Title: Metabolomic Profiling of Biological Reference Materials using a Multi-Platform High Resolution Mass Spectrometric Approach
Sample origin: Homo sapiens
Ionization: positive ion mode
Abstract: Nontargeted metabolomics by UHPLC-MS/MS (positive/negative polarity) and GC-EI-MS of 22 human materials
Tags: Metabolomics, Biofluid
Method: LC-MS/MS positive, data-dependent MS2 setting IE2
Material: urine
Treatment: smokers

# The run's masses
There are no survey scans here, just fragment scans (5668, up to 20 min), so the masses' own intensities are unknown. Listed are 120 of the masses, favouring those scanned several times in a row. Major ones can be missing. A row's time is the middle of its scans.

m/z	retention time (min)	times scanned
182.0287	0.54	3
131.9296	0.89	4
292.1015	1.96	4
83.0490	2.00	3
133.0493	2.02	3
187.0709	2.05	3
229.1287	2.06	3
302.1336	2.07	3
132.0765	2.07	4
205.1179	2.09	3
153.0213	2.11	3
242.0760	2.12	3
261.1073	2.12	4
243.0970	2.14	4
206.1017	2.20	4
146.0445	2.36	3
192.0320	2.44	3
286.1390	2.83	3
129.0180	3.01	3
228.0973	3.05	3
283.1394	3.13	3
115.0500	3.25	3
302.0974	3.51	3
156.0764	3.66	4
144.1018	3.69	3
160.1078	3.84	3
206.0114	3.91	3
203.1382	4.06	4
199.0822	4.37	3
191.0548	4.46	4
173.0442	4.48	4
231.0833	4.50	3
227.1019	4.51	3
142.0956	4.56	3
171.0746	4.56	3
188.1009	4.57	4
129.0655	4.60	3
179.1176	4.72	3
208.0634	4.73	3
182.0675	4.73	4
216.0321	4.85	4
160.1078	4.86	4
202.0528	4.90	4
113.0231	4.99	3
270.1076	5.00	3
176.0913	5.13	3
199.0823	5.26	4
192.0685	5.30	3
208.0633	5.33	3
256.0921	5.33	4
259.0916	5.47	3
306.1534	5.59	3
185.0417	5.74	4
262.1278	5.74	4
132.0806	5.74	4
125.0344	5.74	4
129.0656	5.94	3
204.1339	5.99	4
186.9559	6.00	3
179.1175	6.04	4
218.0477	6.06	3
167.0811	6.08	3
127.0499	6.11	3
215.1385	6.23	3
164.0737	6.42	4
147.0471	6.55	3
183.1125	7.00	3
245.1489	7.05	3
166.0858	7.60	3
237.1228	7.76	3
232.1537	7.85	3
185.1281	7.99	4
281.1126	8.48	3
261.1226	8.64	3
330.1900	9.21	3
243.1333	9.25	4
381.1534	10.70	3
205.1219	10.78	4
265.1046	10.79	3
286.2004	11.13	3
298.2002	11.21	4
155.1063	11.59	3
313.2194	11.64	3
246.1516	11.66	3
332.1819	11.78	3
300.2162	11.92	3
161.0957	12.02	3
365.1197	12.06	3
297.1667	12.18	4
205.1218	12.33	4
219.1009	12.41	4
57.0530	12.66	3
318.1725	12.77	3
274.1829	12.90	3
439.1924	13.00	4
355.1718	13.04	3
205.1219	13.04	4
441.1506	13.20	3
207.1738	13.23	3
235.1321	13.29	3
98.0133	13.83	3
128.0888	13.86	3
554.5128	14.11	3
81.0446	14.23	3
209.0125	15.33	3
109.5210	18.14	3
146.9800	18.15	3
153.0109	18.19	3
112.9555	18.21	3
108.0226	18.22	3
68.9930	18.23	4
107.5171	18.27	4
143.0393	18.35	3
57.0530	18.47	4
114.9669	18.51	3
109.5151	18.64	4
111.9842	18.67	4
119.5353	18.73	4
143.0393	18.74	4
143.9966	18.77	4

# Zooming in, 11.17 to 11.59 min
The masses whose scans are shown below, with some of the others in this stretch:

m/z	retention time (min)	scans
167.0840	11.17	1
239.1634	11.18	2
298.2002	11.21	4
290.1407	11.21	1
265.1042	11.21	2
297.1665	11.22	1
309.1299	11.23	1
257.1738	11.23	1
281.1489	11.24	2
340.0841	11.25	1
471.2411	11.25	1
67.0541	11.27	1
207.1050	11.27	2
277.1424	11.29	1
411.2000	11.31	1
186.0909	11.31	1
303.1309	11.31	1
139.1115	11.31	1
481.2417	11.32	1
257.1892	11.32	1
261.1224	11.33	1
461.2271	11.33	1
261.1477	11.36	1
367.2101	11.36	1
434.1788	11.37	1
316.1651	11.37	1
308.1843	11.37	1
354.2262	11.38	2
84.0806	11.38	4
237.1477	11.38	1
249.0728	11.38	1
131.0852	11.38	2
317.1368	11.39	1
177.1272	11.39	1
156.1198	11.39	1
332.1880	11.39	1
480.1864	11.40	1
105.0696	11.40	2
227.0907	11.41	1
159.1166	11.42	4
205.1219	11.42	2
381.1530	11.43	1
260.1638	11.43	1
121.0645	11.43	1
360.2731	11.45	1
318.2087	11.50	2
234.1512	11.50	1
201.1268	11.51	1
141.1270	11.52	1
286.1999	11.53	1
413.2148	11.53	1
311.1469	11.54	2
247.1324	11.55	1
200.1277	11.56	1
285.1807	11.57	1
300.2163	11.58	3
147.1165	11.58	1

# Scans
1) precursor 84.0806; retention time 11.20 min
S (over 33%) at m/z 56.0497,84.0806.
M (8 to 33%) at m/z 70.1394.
Ion C5H10N+, likely [M+H]+ of C5H9N; structure open. This scan alone may not settle the call.
Peak formulas, by exact mass: 84.0806 = C5H10N+ precursor; 56.0497 = C3H6N+ (C2H4 lost)

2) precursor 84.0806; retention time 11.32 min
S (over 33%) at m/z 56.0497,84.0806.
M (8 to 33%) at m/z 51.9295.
Ion formula C5H10N+; adduct and structure open. This scan alone may not settle the call.
Peak formulas, by exact mass: 84.0806 = C5H10N+ precursor; 56.0497 = C3H6N+ (C2H4 lost)

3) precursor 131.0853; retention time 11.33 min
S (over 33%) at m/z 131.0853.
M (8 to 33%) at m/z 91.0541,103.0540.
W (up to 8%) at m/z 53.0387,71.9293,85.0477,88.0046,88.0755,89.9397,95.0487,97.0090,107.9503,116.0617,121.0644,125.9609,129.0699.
Ion formula C10H11+; adduct and structure open.
Peak formulas, by exact mass: 131.0853 = C10H11+ precursor; 116.0617 = C9H8+•; 103.0540 = C8H7+ (C2H4 lost); 91.0541 = C7H7+ (C3H4 lost)

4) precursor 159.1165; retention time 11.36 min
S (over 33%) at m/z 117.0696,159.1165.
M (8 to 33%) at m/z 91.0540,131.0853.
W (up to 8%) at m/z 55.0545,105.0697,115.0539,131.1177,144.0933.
Ion formula C12H15+; adduct and structure open. Possibly formed in the source.
Peak formulas, by exact mass: 159.1165 = C12H15+ precursor; 131.0853 = C10H11+ (C2H4 lost); 117.0696 = C9H9+ (C3H6 lost); 105.0697 = C8H9+ (C4H6 lost); 91.0540 = C7H7+ (C5H8 lost); 55.0545 = C4H7+

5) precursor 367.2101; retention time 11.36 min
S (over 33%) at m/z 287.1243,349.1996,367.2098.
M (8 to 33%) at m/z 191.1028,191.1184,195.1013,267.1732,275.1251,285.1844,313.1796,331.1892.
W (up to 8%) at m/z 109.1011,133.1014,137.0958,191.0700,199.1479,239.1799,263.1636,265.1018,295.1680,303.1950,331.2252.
Best ion formula, uncertain: C20H31O6+. This spectrum alone may not be enough to confirm it.
Peak formulas, by exact mass: 367.2098 = C20H31O6+ precursor; 349.1996 = C20H29O5+ (H2O lost); 331.1892 = C20H27O4+ (2 H2O lost); 313.1796 = C20H25O3+ (3 H2O lost); 303.1950 = C19H27O3+ (CH2O2 + H2O lost); 295.1680 = C20H23O2+; 285.1844 = C19H25O2+; 267.1732 = C19H23O+; 263.1636 = C16H23O3+; 239.1799 = C18H23+; 199.1479 = C15H19+; 195.1013 = C11H15O3+; 191.0700 = C11H11O3+; 137.0958 = C9H13O+; 133.1014 = C10H13+; 109.1011 = C8H13+

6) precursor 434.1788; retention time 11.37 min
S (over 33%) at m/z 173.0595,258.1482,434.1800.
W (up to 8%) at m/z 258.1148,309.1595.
Losses from the precursor: C6H8O6 to 258.1482. No confident formula. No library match.

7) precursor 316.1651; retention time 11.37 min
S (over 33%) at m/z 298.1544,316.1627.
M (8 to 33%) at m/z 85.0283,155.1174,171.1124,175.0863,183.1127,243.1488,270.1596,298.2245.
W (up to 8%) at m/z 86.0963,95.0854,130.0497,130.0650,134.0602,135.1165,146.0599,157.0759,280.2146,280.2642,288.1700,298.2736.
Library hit: CC(C)CC1NC(=O)C2CC3(O)c4ccccc4NC3N2C1=O; C17H21N3O3; [M+H]+. A positional isomer or stereoisomer could give the same spectrum.
Peak formulas, by exact mass: 316.1627 = C17H22N3O3+ precursor; 298.1544 = C17H20N3O2+ (H2O lost); 288.1700 = C16H22N3O2+ (CO lost); 270.1596 = C16H20N3O+ (CH2O2 lost); 243.1488 = C15H19N2O+ (C2H3NO2 lost); 183.1127 = C9H15N2O2+; 175.0863 = C10H11N2O+; 171.1124 = C8H15N2O2+; 157.0759 = C10H9N2+; 155.1174 = C8H15N2O+; 146.0599 = C9H8NO+; 134.0602 = C8H8NO+; 130.0650 = C9H8N+; 86.0963 = C5H12N+

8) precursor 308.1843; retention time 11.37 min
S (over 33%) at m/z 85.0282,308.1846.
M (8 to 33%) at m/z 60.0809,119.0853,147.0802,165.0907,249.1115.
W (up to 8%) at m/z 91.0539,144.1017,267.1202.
Best ion formula, uncertain: C17H26NO4+.
Peak formulas, by exact mass: 308.1846 = C17H26NO4+ precursor; 249.1115 = C14H17O4+ (C3H9N lost); 165.0907 = C10H13O2+; 147.0802 = C10H11O+; 119.0853 = C9H11+; 91.0539 = C7H7+; 85.0282 = C4H5O2+; 60.0809 = C3H10N+

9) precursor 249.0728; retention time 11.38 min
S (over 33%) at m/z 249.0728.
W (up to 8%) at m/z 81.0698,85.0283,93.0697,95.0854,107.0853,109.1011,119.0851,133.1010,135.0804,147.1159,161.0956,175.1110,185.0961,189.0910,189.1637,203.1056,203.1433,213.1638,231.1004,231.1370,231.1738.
Ion formula C11H14NaO5+; adduct and structure open. This ion alone may not settle the call.

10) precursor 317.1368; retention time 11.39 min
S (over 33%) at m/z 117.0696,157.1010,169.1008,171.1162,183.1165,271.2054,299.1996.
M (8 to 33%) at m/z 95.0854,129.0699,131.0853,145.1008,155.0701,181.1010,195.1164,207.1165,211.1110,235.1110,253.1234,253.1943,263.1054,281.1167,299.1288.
Losses from the precursor: 2 H2O to 281.1167, 3 H2O to 263.1054. Candidate ion formulas, none certain: C18H21O5+, score 0.80. Under C18H21O5+: assigned product ions: 281.1167 C18H17O3+, 263.1054 C18H15O2+, 235.1110 C17H15O+, 211.1110 C15H15O+, 207.1165 C16H15+, 195.1164 C15H15+, 183.1165 C14H15+, 181.1010 C14H13+, 171.1162 C13H15+, 169.1008 C13H13+, 157.1010 C12H13+, 155.0701 C8H11O3+, 145.1008 C11H13+, 131.0853 C10H11+, 129.0699 C10H9+, 117.0696 C9H9+, 95.0854 C7H11+. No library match.

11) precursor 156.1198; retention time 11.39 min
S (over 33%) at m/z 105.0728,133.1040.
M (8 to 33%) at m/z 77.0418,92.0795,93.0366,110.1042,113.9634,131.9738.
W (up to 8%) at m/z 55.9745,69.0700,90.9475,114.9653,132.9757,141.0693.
No confident formula. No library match.

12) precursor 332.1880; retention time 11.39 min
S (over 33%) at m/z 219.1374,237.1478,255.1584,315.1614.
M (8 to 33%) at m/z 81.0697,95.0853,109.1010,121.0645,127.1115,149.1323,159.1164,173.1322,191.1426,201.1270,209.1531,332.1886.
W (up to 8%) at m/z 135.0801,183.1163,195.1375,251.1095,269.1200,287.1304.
Ion formula C16H30NO4S+; adduct and structure open.
Peak formulas, by exact mass: 332.1886 = C16H30NO4S+ precursor; 315.1614 = C16H27O4S+ (NH3 lost); 287.1304 = C14H23O4S+ (C2H7N lost); 269.1200 = C14H21O3S+; 255.1584 = C14H23O4+ (C2H7NS lost); 251.1095 = C14H19O2S+; 237.1478 = C14H21O3+; 219.1374 = C14H19O2+; 209.1531 = C13H21O2+; 201.1270 = C14H17O+; 195.1375 = C12H19O2+; 191.1426 = C13H19O+; 183.1163 = C14H15+; 173.1322 = C13H17+; 159.1164 = C12H15+; 149.1323 = C11H17+; 135.0801 = C9H11O+; 127.1115 = C8H15O+; 121.0645 = C8H9O+; 109.1010 = C8H13+; 95.0853 = C7H11+; 81.0697 = C6H9+

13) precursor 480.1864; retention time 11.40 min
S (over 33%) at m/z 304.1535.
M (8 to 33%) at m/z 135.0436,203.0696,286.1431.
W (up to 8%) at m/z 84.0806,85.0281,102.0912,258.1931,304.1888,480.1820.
Ion C23H30NO10+, likely [M+H]+ of C23H29NO10; structure open.
Peak formulas, by exact mass: 480.1820 = C23H30NO10+ precursor; 304.1535 = C17H22NO4+; 286.1431 = C17H20NO3+; 203.0696 = C12H11O3+; 135.0436 = C8H7O2+; 102.0912 = C5H12NO+; 84.0806 = C5H10N+

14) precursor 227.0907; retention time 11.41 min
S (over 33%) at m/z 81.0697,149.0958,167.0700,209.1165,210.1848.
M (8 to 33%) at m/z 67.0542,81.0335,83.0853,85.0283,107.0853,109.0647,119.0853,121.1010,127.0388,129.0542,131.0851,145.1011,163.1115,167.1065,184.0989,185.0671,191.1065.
Best ion formula, uncertain: C11H15O5+. This spectrum alone may not be enough to confirm it.
Peak formulas, by exact mass: 167.0700 = C9H11O3+ (C2H4O2 lost); 149.0958 = C10H13O+ (CH2O4 lost); 131.0851 = C10H11+ (CH4O5 lost); 129.0542 = C6H9O3+ (C5H6O2 lost); 127.0388 = C6H7O3+; 121.1010 = C9H13+; 119.0853 = C9H11+; 109.0647 = C7H9O+; 107.0853 = C8H11+; 85.0283 = C4H5O2+; 83.0853 = C6H11+; 81.0697 = C6H9+; 81.0335 = C5H5O+; 67.0542 = C5H7+

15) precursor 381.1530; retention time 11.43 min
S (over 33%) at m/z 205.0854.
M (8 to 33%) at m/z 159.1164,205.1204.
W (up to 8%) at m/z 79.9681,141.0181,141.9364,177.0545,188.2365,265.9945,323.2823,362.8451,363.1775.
Candidate ion formulas, none certain: C19H25O8+, score 0.52. The first would be C19H24O8 as [M+H]+. Under C19H25O8+: assigned ions: 205.0854 C12H13O3+, 159.1164 C12H15+, 141.0181 C6H5O4+. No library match.

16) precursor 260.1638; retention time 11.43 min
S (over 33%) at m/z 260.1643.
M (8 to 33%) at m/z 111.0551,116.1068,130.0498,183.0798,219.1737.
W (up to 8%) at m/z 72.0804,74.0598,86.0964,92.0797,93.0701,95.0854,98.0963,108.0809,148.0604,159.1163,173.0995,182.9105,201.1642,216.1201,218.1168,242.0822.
Ion C16H22NO2+, likely [M+H]+ of C16H21NO2; structure open.
Peak formulas, by exact mass: 260.1643 = C16H22NO2+ precursor; 218.1168 = C13H16NO2+ (C3H6 lost); 201.1642 = C15H21+ (CHNO2 lost); 183.0798 = C13H11O+; 159.1163 = C12H15+; 116.1068 = C6H14NO+; 108.0809 = C7H10N+; 98.0963 = C6H12N+; 95.0854 = C7H11+; 93.0701 = C7H9+; 86.0964 = C5H12N+; 74.0598 = C3H8NO+; 72.0804 = C4H10N+

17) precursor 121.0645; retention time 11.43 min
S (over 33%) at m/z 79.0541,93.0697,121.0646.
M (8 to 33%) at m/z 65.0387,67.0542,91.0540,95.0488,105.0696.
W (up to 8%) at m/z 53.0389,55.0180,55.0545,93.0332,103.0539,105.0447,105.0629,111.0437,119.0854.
Ion formula C8H9O+; adduct and structure open.
Peak formulas, by exact mass: 121.0646 = C8H9O+ precursor; 103.0539 = C8H7+ (H2O lost); 95.0488 = C6H7O+ (C2H2 lost); 93.0697 = C7H9+ (CO lost); 91.0540 = C7H7+ (CH2O lost); 79.0541 = C6H7+ (C2H2O lost); 67.0542 = C5H7+ (C3H2O lost); 65.0387 = C5H5+ (C3H4O lost); 55.0545 = C4H7+ (C4H2O lost); 55.0180 = C3H3O+ (C5H6 lost); 53.0389 = C4H5+ (C4H4O lost)

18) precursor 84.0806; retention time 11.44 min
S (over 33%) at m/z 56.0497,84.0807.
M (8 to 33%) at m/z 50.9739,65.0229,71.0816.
Ion C5H10N+, likely [M+H]+ of C5H9N; structure open.
Peak formulas, by exact mass: 84.0807 = C5H10N+ precursor; 56.0497 = C3H6N+ (C2H4 lost)
Ranked candidates for C5H9N [M+H]+: Pentanenitrile, CCCCC#N (0.34); 2-Methylbutyronitrile, CCC(C)C#N (0.06); other (0.60)

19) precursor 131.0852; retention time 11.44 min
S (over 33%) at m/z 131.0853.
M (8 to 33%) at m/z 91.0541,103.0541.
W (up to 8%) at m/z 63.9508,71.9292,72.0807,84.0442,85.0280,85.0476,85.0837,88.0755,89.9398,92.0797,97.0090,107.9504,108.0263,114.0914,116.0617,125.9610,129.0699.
Ion formula C10H11+; adduct and structure open.
Peak formulas, by exact mass: 131.0853 = C10H11+ precursor; 116.0617 = C9H8+•; 103.0541 = C8H7+ (C2H4 lost); 91.0541 = C7H7+ (C3H4 lost)

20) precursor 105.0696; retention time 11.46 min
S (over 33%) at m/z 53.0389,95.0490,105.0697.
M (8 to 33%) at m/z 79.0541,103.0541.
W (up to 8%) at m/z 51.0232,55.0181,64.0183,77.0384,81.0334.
Ion formula C8H9+; adduct and structure open.

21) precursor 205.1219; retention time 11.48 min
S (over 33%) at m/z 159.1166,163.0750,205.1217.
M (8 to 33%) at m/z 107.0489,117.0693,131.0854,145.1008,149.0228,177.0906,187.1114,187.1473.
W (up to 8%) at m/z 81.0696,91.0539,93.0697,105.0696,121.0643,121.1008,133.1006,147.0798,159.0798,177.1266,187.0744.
[M+H-H2O]+ of C13H18O3; probably 2-Hydroxyibuprofen, CC(C(=O)O)c1ccc(CC(C)(C)O)cc1 or a near isomer.
Peak formulas, by exact mass: 205.1217 = C13H17O2+ precursor; 187.1114 = C13H15O+ (H2O lost); 177.1266 = C12H17O+ (CO lost); 177.0906 = C11H13O2+ (C2H4 lost); 163.0750 = C10H11O2+ (C3H6 lost); 159.1166 = C12H15+ (CH2O2 lost); 159.0798 = C11H11O+ (C2H6O lost); 147.0798 = C10H11O+ (C3H6O lost); 145.1008 = C11H13+ (C2H4O2 lost); 133.1006 = C10H13+ (C3H4O2 lost); 131.0854 = C10H11+ (C3H6O2 lost); 121.1008 = C9H13+ (C4H4O2 lost); 121.0643 = C8H9O+ (C5H8O lost); 117.0693 = C9H9+ (C4H8O2 lost); 107.0489 = C7H7O+ (C6H10O lost); 105.0696 = C8H9+; 93.0697 = C7H9+; 91.0539 = C7H7+; 81.0696 = C6H9+
Ranked candidates for C13H18O3 [M+H-H2O]+: 2-Hydroxyibuprofen, CC(C(=O)O)c1ccc(CC(C)(C)O)cc1 (0.44); 1-Hydroxyibuprofen, CC(C(=O)O)c1ccc(C(O)C(C)C)cc1 (0.03); other (0.53)

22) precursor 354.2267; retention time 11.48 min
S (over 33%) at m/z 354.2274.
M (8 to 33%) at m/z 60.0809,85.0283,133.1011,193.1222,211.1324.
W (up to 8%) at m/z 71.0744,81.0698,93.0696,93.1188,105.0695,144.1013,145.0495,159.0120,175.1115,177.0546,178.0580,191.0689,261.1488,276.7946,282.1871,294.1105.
Level 3: CAR 12:3;O | C19H31NO5 | [M+H]+.
Peak formulas, by exact mass: 354.2274 = C19H32NO5+ precursor; 261.1488 = C16H21O3+; 211.1324 = C12H19O3+; 193.1222 = C12H17O2+; 177.0546 = C10H9O3+; 175.1115 = C12H15O+; 145.0495 = C6H9O4+; 144.1013 = C7H14NO2+; 133.1011 = C10H13+; 105.0695 = C8H9+; 93.0696 = C7H9+; 85.0283 = C4H5O2+; 81.0698 = C6H9+; 60.0809 = C3H10N+

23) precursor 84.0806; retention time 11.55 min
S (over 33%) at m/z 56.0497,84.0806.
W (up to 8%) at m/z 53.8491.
Ion C5H10N+, likely [M+H]+ of C5H9N; structure open. This scan alone may not settle the call.
Peak formulas, by exact mass: 84.0806 = C5H10N+ precursor; 56.0497 = C3H6N+ (C2H4 lost)
Ranked candidates for C5H9N [M+H]+: Pentanenitrile, CCCCC#N (0.29); 2-Methylbutyronitrile, CCC(C)C#N (0.05); 1-methyl-1-azaspiro[2.2]pentane, CN1CC12CC2 (0.03); other (0.63)

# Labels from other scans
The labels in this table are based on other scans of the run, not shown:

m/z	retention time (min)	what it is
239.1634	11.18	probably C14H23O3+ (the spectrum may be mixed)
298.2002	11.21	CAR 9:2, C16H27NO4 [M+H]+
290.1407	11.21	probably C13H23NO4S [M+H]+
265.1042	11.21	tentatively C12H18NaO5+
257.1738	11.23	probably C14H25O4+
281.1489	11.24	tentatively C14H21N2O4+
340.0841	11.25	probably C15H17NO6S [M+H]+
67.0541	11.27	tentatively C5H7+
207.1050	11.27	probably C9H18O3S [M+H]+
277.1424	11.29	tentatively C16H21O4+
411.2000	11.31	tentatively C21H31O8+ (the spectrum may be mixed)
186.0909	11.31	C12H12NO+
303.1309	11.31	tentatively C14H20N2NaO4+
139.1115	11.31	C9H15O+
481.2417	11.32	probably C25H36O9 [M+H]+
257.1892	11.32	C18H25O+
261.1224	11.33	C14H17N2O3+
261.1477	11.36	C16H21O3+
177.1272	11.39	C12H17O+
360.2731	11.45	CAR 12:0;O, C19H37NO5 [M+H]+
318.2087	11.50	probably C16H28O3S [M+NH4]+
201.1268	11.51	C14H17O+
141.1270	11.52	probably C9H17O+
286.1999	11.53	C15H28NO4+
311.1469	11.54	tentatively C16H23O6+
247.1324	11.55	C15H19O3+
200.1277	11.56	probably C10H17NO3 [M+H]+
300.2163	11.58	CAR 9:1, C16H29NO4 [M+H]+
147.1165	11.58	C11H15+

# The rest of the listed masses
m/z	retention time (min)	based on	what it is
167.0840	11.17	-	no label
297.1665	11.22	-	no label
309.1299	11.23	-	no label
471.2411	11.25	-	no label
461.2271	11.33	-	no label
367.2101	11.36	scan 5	tentatively C20H31O6+
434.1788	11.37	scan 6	no label
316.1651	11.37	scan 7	putatively CC(C)CC1NC(=O)C2CC3(O)c4ccccc4NC3N2C1=O or an isomer, C17H21N3O3 [M+H]+
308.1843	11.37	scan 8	tentatively C17H26NO4+
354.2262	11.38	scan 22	CAR 12:3;O, C19H31NO5 [M+H]+
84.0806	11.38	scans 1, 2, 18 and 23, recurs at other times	probably C5H9N [M+H]+ (perhaps background, or a peak's tail)
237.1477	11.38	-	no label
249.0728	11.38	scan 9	probably C11H14NaO5+
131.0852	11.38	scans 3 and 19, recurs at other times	C10H11+ (perhaps background, or a peak's tail)
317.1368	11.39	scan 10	no label
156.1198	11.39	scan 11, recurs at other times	no label (perhaps background, or a peak's tail)
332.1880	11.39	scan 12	C16H30NO4S+
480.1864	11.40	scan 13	probably C23H29NO10 [M+H]+
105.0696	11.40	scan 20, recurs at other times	probably C8H9+ (perhaps background, or a peak's tail)
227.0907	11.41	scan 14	tentatively C11H15O5+
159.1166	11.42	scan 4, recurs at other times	C12H15+ (perhaps background, or a peak's tail)
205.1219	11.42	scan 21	likely 2-Hydroxyibuprofen or an isomer, C13H18O3 [M+H-H2O]+
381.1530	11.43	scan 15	no label
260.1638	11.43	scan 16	probably C16H21NO2 [M+H]+
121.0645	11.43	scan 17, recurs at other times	C8H9O+ (perhaps background, or a peak's tail)
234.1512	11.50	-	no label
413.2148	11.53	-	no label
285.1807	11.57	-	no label